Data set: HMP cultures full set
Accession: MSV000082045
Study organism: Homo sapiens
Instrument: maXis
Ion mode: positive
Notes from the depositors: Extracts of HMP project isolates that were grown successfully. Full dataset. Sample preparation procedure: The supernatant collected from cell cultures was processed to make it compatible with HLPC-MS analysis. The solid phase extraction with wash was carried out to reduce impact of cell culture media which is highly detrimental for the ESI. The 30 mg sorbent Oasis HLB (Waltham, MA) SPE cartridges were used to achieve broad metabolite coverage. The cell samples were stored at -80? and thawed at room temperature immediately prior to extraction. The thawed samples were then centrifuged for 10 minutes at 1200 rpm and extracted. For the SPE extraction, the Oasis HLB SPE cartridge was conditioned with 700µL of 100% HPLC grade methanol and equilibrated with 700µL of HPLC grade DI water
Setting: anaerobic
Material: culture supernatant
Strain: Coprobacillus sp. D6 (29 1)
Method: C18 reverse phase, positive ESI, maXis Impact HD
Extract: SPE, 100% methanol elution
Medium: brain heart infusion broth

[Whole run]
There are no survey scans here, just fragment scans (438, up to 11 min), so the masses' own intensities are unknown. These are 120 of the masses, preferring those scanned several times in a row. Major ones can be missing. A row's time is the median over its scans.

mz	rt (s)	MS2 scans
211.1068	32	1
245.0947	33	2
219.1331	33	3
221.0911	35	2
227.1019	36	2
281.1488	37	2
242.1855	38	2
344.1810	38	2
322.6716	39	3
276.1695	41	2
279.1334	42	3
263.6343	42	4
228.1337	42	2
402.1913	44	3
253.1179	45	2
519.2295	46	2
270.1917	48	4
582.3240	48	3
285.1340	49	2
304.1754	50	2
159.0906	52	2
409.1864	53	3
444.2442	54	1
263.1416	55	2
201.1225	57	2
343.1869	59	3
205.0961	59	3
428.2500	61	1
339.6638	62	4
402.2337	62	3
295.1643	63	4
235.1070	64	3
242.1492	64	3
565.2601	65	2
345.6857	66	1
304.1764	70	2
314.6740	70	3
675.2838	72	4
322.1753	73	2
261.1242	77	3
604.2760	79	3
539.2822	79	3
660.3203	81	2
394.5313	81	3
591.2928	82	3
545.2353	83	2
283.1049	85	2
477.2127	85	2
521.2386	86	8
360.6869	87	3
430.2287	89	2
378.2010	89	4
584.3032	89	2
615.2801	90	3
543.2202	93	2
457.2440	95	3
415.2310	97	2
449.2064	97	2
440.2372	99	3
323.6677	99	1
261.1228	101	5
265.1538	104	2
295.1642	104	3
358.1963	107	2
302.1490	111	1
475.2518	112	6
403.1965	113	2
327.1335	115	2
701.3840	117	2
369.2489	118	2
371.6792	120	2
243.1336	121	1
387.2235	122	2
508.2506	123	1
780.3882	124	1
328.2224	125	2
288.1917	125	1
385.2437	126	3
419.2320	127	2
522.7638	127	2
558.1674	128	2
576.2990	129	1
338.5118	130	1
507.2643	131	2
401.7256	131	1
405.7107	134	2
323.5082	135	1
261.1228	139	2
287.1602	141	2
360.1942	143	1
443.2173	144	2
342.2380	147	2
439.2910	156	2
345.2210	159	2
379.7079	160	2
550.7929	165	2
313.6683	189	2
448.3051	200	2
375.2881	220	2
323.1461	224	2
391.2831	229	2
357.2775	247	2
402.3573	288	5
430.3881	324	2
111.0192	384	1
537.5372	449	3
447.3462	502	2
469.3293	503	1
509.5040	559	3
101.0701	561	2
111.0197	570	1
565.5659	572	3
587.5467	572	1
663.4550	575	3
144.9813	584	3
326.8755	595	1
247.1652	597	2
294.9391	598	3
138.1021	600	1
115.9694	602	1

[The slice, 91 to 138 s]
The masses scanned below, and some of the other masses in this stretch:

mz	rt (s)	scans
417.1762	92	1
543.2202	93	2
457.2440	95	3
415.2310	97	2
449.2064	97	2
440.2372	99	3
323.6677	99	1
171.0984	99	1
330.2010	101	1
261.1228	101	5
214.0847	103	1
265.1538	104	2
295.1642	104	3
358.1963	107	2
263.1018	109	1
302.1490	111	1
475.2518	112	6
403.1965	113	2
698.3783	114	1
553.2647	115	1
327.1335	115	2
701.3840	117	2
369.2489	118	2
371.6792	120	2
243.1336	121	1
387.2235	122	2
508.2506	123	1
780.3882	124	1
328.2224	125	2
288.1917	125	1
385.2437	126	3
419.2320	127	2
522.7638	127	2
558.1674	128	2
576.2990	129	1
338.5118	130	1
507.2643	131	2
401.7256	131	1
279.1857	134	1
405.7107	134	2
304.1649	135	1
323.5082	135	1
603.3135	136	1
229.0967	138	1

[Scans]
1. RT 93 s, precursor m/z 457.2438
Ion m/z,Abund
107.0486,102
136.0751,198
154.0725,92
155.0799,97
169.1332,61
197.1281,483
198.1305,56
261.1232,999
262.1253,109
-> [M+H]+ of C24H32N4O5; a weak lead is Mabetailiamide, CC(C)C1NC(=O)C2CCCN2C(=O)C(Cc2ccc(O)cc2)NC(=O)C2CCCN2C1=O or something close to it. Likely class: Carboxylic acids and derivatives.
Assigned peaks:
- 261.1232: C14H17N2O3+
- 197.1281: C10H17N2O2+
- 169.1332: C9H17N2O+
- 155.0799: C7H11N2O2+
- 136.0751: C8H10NO+
- 107.0486: C7H7O+

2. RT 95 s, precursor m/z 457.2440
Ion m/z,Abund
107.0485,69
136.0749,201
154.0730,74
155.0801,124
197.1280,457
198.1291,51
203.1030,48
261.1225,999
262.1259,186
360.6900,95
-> [M+H]+ of C24H32N4O5; a weak lead is Mabetailiamide, CC(C)C1NC(=O)C2CCCN2C(=O)C(Cc2ccc(O)cc2)NC(=O)C2CCCN2C1=O or something close to it. Likely class: Carboxylic acids and derivatives.
Assigned peaks:
- 261.1225: C14H17N2O3+
- 203.1030: C8H15N2O4+
- 197.1280: C10H17N2O2+
- 155.0801: C7H11N2O2+
- 136.0749: C8H10NO+
- 107.0485: C7H7O+

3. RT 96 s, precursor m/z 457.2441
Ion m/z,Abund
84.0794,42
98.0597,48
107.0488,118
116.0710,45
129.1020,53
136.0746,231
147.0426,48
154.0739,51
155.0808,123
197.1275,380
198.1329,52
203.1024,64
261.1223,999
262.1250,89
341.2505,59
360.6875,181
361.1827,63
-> [M+H]+ of C24H32N4O5; a weak lead is Mabetailiamide, CC(C)C1NC(=O)C2CCCN2C(=O)C(Cc2ccc(O)cc2)NC(=O)C2CCCN2C1=O or something close to it.
Assigned peaks:
- 261.1223: C14H17N2O3+
- 203.1024: C8H15N2O4+
- 197.1275: C10H17N2O2+
- 155.0808: C7H11N2O2+
- 136.0746: C8H10NO+
- 129.1020: C6H13N2O+
- 116.0710: C5H10NO2+
- 107.0488: C7H7O+
- 98.0597: C5H8NO+
- 84.0794: C5H10N+

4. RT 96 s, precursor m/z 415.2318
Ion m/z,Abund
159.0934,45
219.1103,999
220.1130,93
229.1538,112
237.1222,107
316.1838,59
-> Ion formula probably C20H32N4NaO4+. This ion alone may not settle the call.
Assigned peaks:
- 237.1222: C12H17N2O3+
- 229.1538: C11H21N2O3+
- 219.1103: C10H16N2NaO2+

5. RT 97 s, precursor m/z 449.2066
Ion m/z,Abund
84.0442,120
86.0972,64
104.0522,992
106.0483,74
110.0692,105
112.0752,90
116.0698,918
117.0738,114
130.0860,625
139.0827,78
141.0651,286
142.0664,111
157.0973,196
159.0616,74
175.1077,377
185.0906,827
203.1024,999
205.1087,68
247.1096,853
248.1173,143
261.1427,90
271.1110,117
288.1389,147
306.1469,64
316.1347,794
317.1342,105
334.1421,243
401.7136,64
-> [M+H]+ of C18H32N4O7S; probably CSCCC(NC(=O)C(NC(=O)C(N)C(C)O)C(C)O)C(=O)N1CCCC1C(=O)O or a near isomer. Likely class: Carboxylic acids and derivatives.
Assigned peaks:
- 334.1421: C13H24N3O5S+
- 317.1342: C13H21N2O7+
- 306.1469: C12H24N3O4S+
- 271.1110: C12H19N2O3S+
- 247.1096: C10H19N2O3S+
- 203.1024: C8H15N2O4+
- 185.0906: C8H13N2O3+
- 175.1077: C7H15N2O3+
- 157.0973: C7H13N2O2+
- 141.0651: C6H9N2O2+
- 130.0860: C6H12NO2+
- 116.0698: C5H10NO2+
- 112.0752: C6H10NO+
- 104.0522: C4H10NS+
- 86.0972: C5H12N+
- 84.0442: C4H6NO+

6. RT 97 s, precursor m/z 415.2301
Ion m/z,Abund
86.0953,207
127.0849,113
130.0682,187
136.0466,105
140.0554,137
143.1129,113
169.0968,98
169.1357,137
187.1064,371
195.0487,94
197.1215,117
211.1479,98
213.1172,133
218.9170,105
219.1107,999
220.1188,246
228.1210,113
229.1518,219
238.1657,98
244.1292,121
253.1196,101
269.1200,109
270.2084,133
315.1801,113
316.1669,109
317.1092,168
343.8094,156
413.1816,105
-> Ion formula probably C20H32N4NaO4+. This ion alone may not settle the call.
Assigned peaks:
- 270.2084: C18H26N2+•
- 269.1200: C9H18N4NaO4+
- 229.1518: C9H22N2NaO3+
- 211.1479: C16H19+
- 195.0487: C5H8N4NaO3+
- 187.1064: C8H15N2O3+
- 169.0968: C8H13N2O2+
- 136.0466: C4H7N3NaO+
- 127.0849: C4H12N2NaO+
- 86.0953: C5H12N+

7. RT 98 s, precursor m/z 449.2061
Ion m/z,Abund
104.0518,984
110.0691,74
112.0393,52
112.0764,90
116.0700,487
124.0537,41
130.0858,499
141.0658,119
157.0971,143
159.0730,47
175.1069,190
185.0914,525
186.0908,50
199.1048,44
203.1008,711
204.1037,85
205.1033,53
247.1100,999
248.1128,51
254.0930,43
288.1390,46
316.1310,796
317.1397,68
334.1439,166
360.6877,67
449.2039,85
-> [M+H]+ of C18H32N4O7S; probably CSCCC(NC(=O)C(NC(=O)C(N)C(C)O)C(C)O)C(=O)N1CCCC1C(=O)O or a near isomer. Likely class: Carboxylic acids and derivatives.
Assigned peaks:
- 449.2039: C18H33N4O7S+ (precursor)
- 316.1310: C13H22N3O4S+
- 247.1100: C10H19N2O3S+
- 203.1008: C8H15N2O4+
- 186.0908: C12H12NO+
- 185.0914: C8H13N2O3+
- 175.1069: C7H15N2O3+
- 157.0971: C7H13N2O2+
- 141.0658: C6H9N2O2+
- 130.0858: C6H12NO2+
- 116.0700: C5H10NO2+
- 112.0764: C6H10NO+
- 112.0393: C5H6NO2+
- 104.0518: C4H10NS+

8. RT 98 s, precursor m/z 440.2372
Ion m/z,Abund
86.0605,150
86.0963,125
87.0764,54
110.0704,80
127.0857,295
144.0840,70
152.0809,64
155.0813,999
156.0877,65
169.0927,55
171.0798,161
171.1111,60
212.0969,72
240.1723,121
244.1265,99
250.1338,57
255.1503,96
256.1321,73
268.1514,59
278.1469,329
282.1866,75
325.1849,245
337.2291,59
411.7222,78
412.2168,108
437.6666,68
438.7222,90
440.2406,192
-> Small ions: 86.0963 C5H12N+, 86.0605 C4H8NO+.

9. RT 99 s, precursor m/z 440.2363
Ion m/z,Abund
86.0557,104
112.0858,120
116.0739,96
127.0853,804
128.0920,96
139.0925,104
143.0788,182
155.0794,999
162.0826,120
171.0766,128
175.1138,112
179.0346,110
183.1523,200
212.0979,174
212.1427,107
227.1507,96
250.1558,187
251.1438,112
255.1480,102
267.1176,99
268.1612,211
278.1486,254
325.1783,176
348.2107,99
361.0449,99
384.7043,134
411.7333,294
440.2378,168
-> No annotation.

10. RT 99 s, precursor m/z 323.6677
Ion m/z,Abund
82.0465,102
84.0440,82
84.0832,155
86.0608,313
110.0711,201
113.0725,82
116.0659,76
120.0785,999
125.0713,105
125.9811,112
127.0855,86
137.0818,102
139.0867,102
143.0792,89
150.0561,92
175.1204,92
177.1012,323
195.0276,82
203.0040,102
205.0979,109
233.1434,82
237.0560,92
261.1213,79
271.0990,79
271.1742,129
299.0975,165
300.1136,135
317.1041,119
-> Small ions: 86.0608 C4H8NO+, 84.0440 C4H6NO+.

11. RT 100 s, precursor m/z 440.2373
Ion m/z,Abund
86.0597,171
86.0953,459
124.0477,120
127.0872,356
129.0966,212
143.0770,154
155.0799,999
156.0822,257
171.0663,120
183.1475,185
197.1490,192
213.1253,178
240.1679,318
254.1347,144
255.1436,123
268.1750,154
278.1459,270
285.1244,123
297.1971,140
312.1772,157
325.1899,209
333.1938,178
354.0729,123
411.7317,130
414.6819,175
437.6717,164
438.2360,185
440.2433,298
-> Small ions: 127.0872 C6H11N2O+, 86.0953 C5H12N+, 86.0597 C4H8NO+. Often a marker: 86.0953 (leucine or isoleucine immonium); isomers are possible.

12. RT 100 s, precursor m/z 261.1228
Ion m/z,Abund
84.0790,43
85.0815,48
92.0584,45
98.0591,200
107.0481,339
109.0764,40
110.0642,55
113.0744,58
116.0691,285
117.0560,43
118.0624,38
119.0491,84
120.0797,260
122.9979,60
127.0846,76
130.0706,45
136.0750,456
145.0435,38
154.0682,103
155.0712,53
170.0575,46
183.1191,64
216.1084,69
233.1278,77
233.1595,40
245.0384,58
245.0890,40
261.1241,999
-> [M+H]+ of C14H16N2O3; a weak lead is cyclo(tyrosyl-prolyl), O=C1NC(Cc2ccc(O)cc2)C(=O)N2CCCC12 or something close to it.
Assigned peaks:
- 261.1241: C14H17N2O3+ (precursor)
- 233.1278: C13H17N2O2+ loss of CO
- 136.0750: C8H10NO+
- 119.0491: C8H7O+
- 116.0691: C5H10NO2+
- 109.0764: C6H9N2+
- 107.0481: C7H7O+
- 98.0591: C5H8NO+

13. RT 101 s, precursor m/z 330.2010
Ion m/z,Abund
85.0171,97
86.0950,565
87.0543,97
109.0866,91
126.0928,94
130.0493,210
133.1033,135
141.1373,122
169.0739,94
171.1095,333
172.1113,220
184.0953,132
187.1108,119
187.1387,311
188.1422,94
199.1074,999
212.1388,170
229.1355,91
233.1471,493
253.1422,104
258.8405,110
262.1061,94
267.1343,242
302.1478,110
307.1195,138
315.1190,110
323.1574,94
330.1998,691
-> Ion formula probably C15H28N3O5+.
Assigned peaks:
- 330.1998: C15H28N3O5+ (precursor)
- 267.1343: C13H19N2O4+
- 253.1422: C14H21O4+ loss of CH7N3O
- 233.1471: C10H21N2O4+ loss of C5H7NO
- 212.1388: C10H18N3O2+
- 199.1074: C9H15N2O3+
- 187.1108: C13H15O+
- 184.0953: C9H14NO3+
- 172.1113: C12H14N+
- 141.1373: C8H17N2+
- 130.0493: C5H8NO3+
- 87.0543: C3H7N2O+
- 86.0950: C5H12N+

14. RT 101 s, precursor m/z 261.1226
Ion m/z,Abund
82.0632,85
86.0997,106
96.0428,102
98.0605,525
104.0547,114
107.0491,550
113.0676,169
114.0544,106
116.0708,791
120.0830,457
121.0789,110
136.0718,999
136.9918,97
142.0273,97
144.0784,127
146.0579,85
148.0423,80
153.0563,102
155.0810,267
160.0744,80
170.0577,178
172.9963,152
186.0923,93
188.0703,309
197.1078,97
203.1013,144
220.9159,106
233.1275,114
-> Losses from the precursor: CO to 233.1275, C3H9NO2 to 170.0577. Small ions: 116.0708 C5H10NO2+, 114.0544 C5H8NO2+, 98.0605 C5H8NO+.

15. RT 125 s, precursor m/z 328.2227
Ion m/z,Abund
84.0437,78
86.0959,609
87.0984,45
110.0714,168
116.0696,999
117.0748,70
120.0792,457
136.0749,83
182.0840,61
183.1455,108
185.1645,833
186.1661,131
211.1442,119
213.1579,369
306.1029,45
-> C16H30N3O4+; most likely C16H29N3O4 as [M+H]+. No structure assigned.
Assigned peaks:
- 213.1579: C11H21N2O2+
- 211.1442: C11H19N2O2+
- 185.1645: C10H21N2O+
- 136.0749: C8H10NO+
- 116.0696: C5H10NO2+
- 110.0714: C5H8N3+
- 86.0959: C5H12N+
- 84.0437: C4H6NO+
Possible structures for C16H29N3O4 [M+H]+ (probability):
- Val-Leu-Pro, CC(C)CC(NC(=O)C(N)C(C)C)C(=O)N1CCCC1C(=O)O 4%
- Leu-Val-Pro, CC(C)CC(N)C(=O)NC(C(=O)N1CCCC1C(=O)O)C(C)C 4%
- Val-Ile-Pro, CCC(C)C(NC(=O)C(N)C(C)C)C(=O)N1CCCC1C(=O)O 3%
- Ile-Val-Pro, CCC(C)C(N)C(=O)NC(C(=O)N1CCCC1C(=O)O)C(C)C 3%
- other 86%

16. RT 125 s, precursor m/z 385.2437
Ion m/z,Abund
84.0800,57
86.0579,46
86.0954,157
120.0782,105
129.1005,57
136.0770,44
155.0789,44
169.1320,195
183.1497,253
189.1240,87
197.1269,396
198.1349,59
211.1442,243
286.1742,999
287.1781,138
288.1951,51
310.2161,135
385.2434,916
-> C18H33N4O5+; most likely C18H32N4O5 as [M+H]+. No structure assigned.
Assigned peaks:
- 385.2434: C18H33N4O5+ (precursor)
- 286.1742: C13H24N3O4+ loss of C5H9NO
- 211.1442: C11H19N2O2+
- 197.1269: C10H17N2O2+
- 189.1240: C8H17N2O3+
- 183.1497: C10H19N2O+
- 169.1320: C9H17N2O+
- 86.0954: C5H12N+
- 84.0800: C5H10N+
Possible structures for C18H32N4O5 [M+H]+ (probability):
- CC(C)CC(NC(=O)C1CCCN1C(=O)C(N)C(C)C)C(=O)NCC(=O)O (in silico) 15%
- CCC(C)C(NC(=O)C1CCCN1C(=O)C(N)C(C)C)C(=O)NCC(=O)O (in silico) 4%
- other 81%

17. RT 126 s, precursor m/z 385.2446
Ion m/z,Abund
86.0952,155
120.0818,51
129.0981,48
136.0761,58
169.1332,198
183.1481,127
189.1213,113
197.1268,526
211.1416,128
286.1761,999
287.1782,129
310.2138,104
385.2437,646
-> C18H33N4O5+; most likely C18H32N4O5 as [M+H]+. No structure assigned. Likely class: Polypeptides.
Assigned peaks:
- 385.2437: C18H33N4O5+ (precursor)
- 286.1761: C13H24N3O4+ loss of C5H9NO
- 197.1268: C10H17N2O2+
- 189.1213: C8H17N2O3+
- 183.1481: C10H19N2O+
- 169.1332: C9H17N2O+
- 136.0761: C8H10NO+
- 86.0952: C5H12N+
Possible structures for C18H32N4O5 [M+H]+ (probability):
- CC(C)CC(NC(=O)C1CCCN1C(=O)C(N)C(C)C)C(=O)NCC(=O)O (in silico) 15%
- CCC(C)C(NC(=O)C1CCCN1C(=O)C(N)C(C)C)C(=O)NCC(=O)O (in silico) 4%
- other 81%

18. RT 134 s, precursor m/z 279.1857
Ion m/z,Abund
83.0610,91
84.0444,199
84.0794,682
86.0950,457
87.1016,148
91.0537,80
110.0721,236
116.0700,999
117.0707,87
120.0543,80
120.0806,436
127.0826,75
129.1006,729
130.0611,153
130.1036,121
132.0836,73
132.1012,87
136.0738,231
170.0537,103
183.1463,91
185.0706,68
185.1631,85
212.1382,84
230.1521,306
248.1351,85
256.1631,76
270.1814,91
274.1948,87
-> Ion formula probably C19H23N2+. A better scan would help confirm this. Much of the strong signal is not assigned to this ion.

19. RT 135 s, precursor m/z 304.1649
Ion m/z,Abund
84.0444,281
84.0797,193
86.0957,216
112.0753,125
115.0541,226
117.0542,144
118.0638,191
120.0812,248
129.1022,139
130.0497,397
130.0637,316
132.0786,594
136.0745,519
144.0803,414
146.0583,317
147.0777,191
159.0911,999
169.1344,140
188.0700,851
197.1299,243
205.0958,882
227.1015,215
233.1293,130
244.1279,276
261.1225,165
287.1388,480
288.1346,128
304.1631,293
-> [M+H]+ of C16H21N3O3; a weak lead is tryptophylvaline, CC(C)C(NC(=O)C(N)Cc1c[nH]c2ccccc12)C(=O)O or something close to it. Likely class: Carboxylic acids and derivatives.
Assigned peaks:
- 304.1631: C16H22N3O3+ (precursor)
- 288.1346: C15H18N3O3+ loss of CH4
- 287.1388: C16H19N2O3+ loss of NH3
- 261.1225: C14H17N2O3+ loss of C2H5N
- 233.1293: C13H17N2O2+ loss of C3H5NO
- 205.0958: C11H13N2O2+ loss of C5H9NO
- 188.0700: C11H10NO2+
- 159.0911: C10H11N2+
- 147.0777: C8H9N3+•
- 144.0803: C10H10N+
- 136.0745: C8H10NO+
- 130.0637: C9H8N+
- 130.0497: C5H8NO3+
- 129.1022: C6H13N2O+
- 118.0638: C8H8N+
- 117.0542: C5H9O3+
- 115.0541: C9H7+
- 112.0753: C6H10NO+
- 86.0957: C5H12N+
- 84.0797: C5H10N+
- 84.0444: C4H6NO+

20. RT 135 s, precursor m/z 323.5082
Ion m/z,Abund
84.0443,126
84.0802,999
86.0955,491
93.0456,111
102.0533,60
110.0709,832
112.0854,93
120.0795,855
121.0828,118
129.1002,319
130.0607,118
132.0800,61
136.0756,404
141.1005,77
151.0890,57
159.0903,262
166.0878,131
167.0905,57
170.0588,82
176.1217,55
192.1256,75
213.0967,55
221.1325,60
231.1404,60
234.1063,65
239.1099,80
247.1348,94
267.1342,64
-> Small ions: 86.0955 C5H12N+, 84.0802 C5H10N+, 84.0443 C4H6NO+. Often a marker: 86.0955 (leucine or isoleucine immonium), 84.0802 (lysine or pipecolate immonium); isomers are possible.

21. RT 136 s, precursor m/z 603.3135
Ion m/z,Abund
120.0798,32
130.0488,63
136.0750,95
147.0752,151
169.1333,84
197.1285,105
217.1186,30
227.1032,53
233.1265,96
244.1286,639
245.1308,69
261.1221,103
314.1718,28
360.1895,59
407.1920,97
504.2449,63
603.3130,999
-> [M+H]+ of C29H42N6O8; probably CC(C)C(N)C(=O)N1CCCC1C(=O)NC(Cc1ccc(O)cc1)C(=O)N1CCCC1C(=O)NC(CCC(N)=O)C(=O)O or a near isomer. Likely class: Polypeptides.
Assigned peaks:
- 603.3130: C29H43N6O8+ (precursor)
- 504.2449: C24H34N5O7+ loss of C5H9NO
- 407.1920: C19H27N4O6+
- 261.1221: C14H17N2O3+
- 244.1286: C10H18N3O4+
- 197.1285: C10H17N2O2+
- 169.1333: C9H17N2O+
- 147.0752: C5H11N2O3+
- 136.0750: C8H10NO+
- 130.0488: C5H8NO3+

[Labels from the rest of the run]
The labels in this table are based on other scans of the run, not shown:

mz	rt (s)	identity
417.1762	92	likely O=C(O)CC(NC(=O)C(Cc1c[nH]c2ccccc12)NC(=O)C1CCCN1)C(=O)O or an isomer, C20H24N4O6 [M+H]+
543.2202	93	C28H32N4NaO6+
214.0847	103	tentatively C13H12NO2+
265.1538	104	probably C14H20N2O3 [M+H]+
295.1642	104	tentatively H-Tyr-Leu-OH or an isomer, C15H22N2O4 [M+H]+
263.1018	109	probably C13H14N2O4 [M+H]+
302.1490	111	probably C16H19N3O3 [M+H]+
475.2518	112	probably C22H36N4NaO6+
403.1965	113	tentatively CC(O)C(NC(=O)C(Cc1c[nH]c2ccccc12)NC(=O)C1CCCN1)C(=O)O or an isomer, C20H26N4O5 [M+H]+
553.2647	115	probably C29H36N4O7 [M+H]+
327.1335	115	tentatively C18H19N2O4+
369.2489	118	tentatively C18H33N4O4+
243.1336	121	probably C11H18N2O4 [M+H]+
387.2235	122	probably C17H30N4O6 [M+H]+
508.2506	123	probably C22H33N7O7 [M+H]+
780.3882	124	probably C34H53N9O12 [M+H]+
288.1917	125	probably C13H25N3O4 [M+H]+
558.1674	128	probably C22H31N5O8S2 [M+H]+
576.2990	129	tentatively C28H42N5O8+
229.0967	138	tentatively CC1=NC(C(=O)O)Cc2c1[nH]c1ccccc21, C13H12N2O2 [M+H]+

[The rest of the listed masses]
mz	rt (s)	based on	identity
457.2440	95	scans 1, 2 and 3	tentatively Mabetailiamide or an isomer, C24H32N4O5 [M+H]+
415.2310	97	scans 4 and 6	tentatively C20H32N4NaO4+
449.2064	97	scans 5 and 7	likely CSCCC(NC(=O)C(NC(=O)C(N)C(C)O)C(C)O)C(=O)N1CCCC1C(=O)O or an isomer, C18H32N4O7S [M+H]+
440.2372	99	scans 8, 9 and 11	unknown
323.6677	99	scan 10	unknown
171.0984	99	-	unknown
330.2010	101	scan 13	tentatively C15H28N3O5+
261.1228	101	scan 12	tentatively cyclo(tyrosyl-prolyl) or an isomer, C14H16N2O3 [M+H]+
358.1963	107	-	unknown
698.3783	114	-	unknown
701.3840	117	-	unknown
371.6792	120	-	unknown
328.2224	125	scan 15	probably C16H29N3O4 [M+H]+
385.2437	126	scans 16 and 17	probably C18H32N4O5 [M+H]+
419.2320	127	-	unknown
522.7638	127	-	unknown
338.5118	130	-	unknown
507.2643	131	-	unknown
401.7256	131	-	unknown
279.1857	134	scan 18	tentatively C19H23N2+ (the spectrum may be mixed)
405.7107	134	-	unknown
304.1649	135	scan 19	tentatively tryptophylvaline or an isomer, C16H21N3O3 [M+H]+
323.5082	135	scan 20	unknown
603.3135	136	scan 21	likely CC(C)C(N)C(=O)N1CCCC1C(=O)NC(Cc1ccc(O)cc1)C(=O)N1CCCC1C(=O)NC(CCC(N)=O)C(=O)O or an isomer, C29H42N6O8 [M+H]+